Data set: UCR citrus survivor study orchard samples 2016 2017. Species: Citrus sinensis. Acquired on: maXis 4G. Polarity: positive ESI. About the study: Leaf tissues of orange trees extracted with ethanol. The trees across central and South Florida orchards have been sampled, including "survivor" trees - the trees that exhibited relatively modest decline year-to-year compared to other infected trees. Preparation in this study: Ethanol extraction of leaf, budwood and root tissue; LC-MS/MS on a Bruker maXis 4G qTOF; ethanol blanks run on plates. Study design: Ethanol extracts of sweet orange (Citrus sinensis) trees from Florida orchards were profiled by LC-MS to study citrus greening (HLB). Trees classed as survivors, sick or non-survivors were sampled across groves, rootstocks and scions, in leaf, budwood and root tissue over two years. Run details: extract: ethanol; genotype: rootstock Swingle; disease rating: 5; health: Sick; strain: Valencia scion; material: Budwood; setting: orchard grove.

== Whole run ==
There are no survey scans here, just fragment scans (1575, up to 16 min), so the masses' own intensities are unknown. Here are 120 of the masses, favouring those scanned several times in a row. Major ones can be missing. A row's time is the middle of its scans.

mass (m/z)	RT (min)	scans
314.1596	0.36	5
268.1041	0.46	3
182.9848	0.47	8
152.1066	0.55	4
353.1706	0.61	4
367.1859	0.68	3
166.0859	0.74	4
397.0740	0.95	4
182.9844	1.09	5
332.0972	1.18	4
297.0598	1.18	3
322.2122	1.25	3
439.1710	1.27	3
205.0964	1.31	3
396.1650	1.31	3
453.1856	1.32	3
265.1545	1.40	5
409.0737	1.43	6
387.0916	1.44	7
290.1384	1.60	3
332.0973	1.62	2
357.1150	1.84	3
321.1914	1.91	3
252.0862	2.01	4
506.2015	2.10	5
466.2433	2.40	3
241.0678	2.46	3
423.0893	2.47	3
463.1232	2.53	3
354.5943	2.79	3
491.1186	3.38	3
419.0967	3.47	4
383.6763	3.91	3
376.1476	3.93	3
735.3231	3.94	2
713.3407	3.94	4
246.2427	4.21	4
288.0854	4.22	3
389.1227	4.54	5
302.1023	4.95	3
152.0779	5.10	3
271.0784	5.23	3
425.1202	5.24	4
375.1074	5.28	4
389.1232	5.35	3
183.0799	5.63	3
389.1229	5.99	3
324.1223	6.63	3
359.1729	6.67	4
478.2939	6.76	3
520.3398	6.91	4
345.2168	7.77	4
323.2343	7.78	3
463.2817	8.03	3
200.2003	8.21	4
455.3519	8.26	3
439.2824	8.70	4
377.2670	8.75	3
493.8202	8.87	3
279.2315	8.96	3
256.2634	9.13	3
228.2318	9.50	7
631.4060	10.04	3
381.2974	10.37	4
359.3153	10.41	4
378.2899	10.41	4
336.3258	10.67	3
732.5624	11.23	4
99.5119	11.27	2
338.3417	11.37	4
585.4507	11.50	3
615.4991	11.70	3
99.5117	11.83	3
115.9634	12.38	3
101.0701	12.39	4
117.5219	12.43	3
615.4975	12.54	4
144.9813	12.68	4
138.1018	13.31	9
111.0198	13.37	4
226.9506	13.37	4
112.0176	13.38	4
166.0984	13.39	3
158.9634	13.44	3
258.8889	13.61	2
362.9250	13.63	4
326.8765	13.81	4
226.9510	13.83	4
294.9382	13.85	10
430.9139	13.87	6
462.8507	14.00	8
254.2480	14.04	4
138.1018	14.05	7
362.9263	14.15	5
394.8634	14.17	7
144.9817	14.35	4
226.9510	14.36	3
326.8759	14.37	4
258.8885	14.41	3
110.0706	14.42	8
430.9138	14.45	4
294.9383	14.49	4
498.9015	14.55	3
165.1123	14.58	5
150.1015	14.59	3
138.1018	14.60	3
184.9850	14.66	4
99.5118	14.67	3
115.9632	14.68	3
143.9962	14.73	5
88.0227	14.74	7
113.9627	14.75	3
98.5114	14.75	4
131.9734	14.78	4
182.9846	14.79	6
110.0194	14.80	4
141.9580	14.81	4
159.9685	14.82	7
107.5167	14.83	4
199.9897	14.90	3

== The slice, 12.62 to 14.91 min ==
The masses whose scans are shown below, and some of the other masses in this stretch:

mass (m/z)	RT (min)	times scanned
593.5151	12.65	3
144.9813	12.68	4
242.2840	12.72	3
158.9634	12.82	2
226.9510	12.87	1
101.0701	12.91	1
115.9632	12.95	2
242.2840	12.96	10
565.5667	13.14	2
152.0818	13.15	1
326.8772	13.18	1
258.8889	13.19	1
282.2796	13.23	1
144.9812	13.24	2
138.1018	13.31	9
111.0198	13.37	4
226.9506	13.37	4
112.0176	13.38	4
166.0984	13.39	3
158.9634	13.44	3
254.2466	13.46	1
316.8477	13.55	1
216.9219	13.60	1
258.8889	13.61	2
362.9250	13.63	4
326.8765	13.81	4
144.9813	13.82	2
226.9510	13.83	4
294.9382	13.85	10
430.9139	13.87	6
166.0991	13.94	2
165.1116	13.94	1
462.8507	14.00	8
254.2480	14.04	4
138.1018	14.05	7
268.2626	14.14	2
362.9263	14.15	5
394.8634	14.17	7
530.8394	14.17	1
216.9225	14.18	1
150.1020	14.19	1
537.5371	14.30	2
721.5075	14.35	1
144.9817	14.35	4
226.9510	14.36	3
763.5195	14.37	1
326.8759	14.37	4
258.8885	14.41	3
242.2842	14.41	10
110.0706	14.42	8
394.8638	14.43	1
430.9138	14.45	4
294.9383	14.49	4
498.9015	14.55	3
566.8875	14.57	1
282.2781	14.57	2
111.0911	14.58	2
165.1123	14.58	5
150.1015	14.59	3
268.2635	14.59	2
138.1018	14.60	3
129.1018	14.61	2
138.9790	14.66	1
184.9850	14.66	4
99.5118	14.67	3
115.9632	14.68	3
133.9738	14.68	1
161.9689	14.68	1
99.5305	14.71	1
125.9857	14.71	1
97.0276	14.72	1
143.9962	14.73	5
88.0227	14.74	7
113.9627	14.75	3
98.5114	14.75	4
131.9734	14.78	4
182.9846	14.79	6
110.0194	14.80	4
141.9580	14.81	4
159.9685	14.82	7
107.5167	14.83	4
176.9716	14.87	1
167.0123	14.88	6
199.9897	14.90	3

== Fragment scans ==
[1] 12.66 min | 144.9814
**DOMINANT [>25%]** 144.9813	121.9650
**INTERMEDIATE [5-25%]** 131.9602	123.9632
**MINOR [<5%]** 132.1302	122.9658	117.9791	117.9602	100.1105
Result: Reads as inorganic or metal-containing ion.

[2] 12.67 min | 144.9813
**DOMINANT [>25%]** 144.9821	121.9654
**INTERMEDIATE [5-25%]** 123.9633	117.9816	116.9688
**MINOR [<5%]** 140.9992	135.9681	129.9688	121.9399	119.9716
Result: Reads as inorganic or metal-containing ion.

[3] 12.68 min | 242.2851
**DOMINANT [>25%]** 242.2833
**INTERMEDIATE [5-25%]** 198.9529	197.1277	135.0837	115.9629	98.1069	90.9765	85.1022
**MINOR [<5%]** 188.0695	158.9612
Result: Tentative composition C16H36N+. A better scan would help confirm this.

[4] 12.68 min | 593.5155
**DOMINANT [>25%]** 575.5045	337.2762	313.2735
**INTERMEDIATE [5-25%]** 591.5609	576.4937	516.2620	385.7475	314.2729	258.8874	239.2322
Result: Ion C37H69O5+, likely [M+H]+ of C37H68O5; structure open. Likely class: Glycerolipids.
Peak formulas, by exact mass:
  m/z 575.5045 C37H67O4+
  m/z 337.2762 C21H37O3+
  m/z 313.2735 C19H37O3+

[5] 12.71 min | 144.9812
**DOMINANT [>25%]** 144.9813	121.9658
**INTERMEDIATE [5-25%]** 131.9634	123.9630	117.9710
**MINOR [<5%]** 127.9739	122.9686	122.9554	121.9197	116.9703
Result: Reads as inorganic or metal-containing ion.

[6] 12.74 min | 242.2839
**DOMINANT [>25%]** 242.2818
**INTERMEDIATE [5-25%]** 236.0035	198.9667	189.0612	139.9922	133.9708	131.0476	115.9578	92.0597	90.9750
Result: Tentative composition C16H36N+.

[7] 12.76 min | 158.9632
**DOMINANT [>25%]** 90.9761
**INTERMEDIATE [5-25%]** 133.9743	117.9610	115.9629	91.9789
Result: Reads as salt cluster ion.

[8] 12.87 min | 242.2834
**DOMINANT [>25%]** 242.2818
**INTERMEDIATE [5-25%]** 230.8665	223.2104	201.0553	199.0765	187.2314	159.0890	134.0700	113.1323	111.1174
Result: Tentative composition C16H36N+.

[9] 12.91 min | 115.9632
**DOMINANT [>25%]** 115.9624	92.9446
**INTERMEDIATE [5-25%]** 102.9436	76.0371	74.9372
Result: Reads as inorganic or metal-containing ion. A better scan would help confirm this.

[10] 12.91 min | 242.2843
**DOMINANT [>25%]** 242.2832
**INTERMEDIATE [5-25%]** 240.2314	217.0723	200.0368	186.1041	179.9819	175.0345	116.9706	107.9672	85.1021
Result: Tentative composition C16H36N+.

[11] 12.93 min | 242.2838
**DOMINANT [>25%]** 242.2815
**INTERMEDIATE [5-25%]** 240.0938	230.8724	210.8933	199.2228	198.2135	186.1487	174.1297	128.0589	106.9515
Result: Tentative composition C16H36N+.

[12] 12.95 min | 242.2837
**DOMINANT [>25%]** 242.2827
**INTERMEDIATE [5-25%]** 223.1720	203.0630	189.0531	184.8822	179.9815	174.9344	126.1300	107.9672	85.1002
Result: Tentative composition C16H36N+.

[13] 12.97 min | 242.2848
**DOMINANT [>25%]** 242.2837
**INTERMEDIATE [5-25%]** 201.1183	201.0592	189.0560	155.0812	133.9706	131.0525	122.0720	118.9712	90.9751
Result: Tentative composition C16H36N+.

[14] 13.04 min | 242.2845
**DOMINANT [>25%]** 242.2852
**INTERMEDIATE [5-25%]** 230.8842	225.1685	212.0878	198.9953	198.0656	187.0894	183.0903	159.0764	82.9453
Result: Tentative composition C16H36N+.

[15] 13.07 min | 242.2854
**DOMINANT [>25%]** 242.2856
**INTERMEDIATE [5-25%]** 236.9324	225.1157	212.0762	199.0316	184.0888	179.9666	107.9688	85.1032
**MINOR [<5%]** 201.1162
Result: Tentative composition C16H36N+. A better scan would help confirm this.

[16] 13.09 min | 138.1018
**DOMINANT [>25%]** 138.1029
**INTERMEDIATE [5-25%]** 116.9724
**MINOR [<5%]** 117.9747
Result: Composition C7H12N3+; not identified further. A better scan would help confirm this.

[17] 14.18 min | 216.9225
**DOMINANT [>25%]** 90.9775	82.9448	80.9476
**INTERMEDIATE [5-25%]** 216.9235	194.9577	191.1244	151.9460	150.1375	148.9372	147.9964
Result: Reads as salt cluster ion (C2H2O4ClNa4+).

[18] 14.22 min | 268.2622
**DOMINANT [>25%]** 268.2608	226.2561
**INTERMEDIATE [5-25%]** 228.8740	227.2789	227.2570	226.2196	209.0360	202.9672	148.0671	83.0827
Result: Composition C17H34NO+; not identified further. A better scan would help confirm this.

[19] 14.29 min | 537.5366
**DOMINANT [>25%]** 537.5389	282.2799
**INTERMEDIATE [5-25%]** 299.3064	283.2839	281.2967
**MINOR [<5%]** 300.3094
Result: Tentatively N-[2-(hexadecanoylamino)ethyl]hexadecanamide, CCCCCCCCCCCCCCCC(=O)NCCNC(=O)CCCCCCCCCCCCCCC or a related isomer (C34H68N2O2, [M+H]+). Likely class: Fatty Acyls.
Peak formulas, by exact mass:
  m/z 537.5389 precursor
  m/z 299.3064 C18H39N2O+
  m/z 282.2799 C18H36NO+
  m/z 281.2967 C18H37N2+

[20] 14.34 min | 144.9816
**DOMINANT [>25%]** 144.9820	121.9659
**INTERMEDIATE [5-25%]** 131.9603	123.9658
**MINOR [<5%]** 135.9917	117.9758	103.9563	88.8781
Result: Reads as inorganic or metal-containing ion.

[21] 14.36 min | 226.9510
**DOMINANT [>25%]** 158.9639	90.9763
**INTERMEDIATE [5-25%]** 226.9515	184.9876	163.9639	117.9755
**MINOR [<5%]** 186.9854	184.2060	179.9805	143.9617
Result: Reads as salt cluster ion.

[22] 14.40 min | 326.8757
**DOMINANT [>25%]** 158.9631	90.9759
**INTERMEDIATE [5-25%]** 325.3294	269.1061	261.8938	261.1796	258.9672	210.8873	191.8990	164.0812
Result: Reads as inorganic or metal-containing ion. A better scan would help confirm this.

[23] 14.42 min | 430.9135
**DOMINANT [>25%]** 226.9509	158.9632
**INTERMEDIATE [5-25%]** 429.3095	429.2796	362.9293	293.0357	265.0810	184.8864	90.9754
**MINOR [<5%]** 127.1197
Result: Reads as salt cluster ion.

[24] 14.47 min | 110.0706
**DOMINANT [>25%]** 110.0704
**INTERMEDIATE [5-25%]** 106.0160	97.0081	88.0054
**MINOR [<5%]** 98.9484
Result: Composition C5H8N3+; not identified further. A better scan would help confirm this.

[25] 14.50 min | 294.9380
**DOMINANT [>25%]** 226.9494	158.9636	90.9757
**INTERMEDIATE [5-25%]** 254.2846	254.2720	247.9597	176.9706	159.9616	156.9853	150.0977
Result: Reads as salt cluster ion.

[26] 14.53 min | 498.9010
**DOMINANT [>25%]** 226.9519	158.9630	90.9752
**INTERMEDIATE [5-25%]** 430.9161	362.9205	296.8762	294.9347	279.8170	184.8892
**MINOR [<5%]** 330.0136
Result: Reads as salt cluster ion.

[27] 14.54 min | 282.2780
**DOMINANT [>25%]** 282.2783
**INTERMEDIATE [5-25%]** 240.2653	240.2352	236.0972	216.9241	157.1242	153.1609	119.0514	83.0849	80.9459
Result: Composition C18H36NO+; not identified further. A better scan would help confirm this.

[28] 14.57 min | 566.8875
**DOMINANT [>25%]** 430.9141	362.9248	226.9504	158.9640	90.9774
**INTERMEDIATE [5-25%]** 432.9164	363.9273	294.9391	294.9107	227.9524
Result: Reads as salt cluster ion.

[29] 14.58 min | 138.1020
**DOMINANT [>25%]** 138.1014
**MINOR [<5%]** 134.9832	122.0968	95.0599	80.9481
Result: Tentative composition C7H12N3+.

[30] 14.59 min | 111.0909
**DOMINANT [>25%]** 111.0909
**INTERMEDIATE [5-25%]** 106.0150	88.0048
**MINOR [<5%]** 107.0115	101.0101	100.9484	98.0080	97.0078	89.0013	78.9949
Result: Tentative composition C6H11N2+. A better scan would help confirm this.

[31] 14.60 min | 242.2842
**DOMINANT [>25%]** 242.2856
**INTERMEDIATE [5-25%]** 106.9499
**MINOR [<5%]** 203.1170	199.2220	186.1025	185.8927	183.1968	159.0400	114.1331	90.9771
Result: Tentative composition C16H36N+.

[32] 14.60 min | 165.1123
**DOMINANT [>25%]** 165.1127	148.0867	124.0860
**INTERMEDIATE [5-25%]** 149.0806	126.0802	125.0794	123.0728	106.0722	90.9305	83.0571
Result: Tentative composition C8H13N4+. A better scan would help confirm this.
Peak formulas, by exact mass:
  m/z 165.1127 precursor
  m/z 149.0806 C7H9N4+
  m/z 148.0867 C8H10N3+
  m/z 124.0860 C6H10N3+

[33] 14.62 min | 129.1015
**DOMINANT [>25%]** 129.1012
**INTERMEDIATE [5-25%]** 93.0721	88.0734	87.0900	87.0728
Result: Tentative composition C6H13N2O+.

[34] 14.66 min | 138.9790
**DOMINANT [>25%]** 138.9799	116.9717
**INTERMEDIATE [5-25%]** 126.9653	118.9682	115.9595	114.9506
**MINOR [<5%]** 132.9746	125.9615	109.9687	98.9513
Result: Reads as inorganic or metal-containing ion.

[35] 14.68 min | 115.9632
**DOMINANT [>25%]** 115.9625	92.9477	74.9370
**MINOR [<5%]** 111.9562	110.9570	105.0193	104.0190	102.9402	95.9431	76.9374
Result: Reads as inorganic or metal-containing ion.

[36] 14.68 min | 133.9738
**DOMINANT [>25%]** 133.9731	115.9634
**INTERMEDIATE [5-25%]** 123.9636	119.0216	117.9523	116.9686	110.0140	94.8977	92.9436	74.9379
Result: Tentative composition C3H4NOS2+. A better scan would help confirm this.

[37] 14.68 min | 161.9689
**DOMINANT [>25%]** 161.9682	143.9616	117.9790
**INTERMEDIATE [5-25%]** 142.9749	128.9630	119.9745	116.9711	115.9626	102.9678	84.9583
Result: Reads as inorganic or metal-containing ion. A better scan would help confirm this.

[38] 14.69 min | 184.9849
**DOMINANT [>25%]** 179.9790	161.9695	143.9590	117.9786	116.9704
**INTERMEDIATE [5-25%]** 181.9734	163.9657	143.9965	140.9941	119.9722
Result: Reads as inorganic or metal-containing ion.

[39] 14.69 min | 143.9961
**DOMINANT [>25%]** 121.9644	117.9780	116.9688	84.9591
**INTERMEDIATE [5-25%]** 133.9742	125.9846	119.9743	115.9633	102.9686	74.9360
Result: Reads as inorganic or metal-containing ion.

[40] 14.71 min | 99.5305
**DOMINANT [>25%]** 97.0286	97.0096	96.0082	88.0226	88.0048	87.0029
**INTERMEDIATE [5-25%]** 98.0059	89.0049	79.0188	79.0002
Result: Not annotated.

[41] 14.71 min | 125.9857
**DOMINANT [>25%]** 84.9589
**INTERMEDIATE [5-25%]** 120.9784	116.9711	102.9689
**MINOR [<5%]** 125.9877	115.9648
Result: Reads as calcium adduct ion (CaC3H4NO2+).

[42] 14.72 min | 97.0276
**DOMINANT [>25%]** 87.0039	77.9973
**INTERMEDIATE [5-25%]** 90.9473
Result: Tentative composition C5H5O2+. A better scan would help confirm this. Much of the strong signal is not assigned to this ion.

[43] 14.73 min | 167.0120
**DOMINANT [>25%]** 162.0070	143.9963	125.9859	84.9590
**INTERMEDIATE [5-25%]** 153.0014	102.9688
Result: Reads as inorganic or metal-containing ion.

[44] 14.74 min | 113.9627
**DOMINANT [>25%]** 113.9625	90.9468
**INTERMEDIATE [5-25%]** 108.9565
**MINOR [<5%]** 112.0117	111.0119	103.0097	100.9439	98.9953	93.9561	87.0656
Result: Reads as inorganic or metal-containing ion. A better scan would help confirm this.

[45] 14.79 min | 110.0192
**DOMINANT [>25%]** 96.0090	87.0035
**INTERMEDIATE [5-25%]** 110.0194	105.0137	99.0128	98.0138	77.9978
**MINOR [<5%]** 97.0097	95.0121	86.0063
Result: Reads as inorganic or metal-containing ion.

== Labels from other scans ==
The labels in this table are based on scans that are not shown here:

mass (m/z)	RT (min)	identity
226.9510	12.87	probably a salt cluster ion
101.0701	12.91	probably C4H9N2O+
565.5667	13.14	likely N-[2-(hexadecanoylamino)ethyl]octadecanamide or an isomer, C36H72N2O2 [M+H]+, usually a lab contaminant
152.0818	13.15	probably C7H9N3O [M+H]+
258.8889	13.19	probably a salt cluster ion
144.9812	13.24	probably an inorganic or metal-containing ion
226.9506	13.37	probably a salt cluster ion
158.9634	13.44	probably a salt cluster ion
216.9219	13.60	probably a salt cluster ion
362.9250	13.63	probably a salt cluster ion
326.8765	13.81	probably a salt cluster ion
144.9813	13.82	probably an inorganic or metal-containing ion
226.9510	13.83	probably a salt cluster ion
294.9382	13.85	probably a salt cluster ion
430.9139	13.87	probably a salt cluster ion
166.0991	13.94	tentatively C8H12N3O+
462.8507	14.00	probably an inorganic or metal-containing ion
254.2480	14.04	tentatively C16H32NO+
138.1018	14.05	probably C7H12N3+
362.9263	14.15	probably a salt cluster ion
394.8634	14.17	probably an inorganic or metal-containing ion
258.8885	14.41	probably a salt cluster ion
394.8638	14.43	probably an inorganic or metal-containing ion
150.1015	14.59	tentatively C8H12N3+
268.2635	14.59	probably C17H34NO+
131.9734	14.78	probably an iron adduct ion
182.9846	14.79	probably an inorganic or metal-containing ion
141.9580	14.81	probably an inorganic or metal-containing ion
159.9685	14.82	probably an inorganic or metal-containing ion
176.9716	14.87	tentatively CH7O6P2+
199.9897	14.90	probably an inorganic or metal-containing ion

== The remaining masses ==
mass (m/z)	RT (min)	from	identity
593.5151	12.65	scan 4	probably C37H68O5 [M+H]+
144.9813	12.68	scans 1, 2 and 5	probably an inorganic or metal-containing ion
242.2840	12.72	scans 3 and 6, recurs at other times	tentatively C16H36N+ (perhaps background, or a peak's tail)
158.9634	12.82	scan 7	probably a salt cluster ion
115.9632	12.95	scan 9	probably an inorganic or metal-containing ion
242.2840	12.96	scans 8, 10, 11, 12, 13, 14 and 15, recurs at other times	tentatively C16H36N+ (perhaps background, or a peak's tail)
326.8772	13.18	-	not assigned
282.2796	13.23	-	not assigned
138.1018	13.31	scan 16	probably C7H12N3+
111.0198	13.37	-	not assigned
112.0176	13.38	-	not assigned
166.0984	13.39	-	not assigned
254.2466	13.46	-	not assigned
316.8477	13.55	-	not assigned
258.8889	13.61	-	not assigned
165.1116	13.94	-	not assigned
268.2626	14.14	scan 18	probably C17H34NO+
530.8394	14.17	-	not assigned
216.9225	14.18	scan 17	probably a salt cluster ion
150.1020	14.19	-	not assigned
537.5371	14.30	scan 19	tentatively N-[2-(hexadecanoylamino)ethyl]hexadecanamide or an isomer, C34H68N2O2 [M+H]+, usually a lab contaminant
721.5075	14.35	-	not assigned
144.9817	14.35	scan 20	probably an inorganic or metal-containing ion
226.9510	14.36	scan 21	probably a salt cluster ion
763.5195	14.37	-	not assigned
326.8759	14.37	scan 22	probably an inorganic or metal-containing ion
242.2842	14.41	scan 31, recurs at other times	tentatively C16H36N+ (perhaps background, or a peak's tail)
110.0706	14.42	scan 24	probably C5H8N3+
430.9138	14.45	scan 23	probably a salt cluster ion
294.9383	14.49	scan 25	probably a salt cluster ion
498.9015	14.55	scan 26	probably a salt cluster ion
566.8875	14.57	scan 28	probably a salt cluster ion
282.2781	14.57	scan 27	probably C18H36NO+
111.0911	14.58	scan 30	tentatively C6H11N2+
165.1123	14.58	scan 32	tentatively C8H13N4+
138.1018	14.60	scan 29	tentatively C7H12N3+
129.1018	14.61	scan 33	tentatively C6H13N2O+
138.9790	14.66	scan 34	probably an inorganic or metal-containing ion
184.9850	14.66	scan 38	probably an inorganic or metal-containing ion
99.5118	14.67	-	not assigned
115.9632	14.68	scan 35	probably an inorganic or metal-containing ion
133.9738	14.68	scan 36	tentatively C3H4NOS2+
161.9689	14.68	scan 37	probably an inorganic or metal-containing ion
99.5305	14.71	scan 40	not assigned
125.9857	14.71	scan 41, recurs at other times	probably a calcium adduct ion (perhaps background, or a peak's tail)
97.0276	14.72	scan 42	tentatively C5H5O2+ (the spectrum may be mixed)
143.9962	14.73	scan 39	probably an inorganic or metal-containing ion
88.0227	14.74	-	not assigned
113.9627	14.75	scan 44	probably an inorganic or metal-containing ion
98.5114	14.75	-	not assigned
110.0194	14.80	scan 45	probably an inorganic or metal-containing ion
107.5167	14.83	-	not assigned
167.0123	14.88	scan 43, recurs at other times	probably an inorganic or metal-containing ion (perhaps background, or a peak's tail)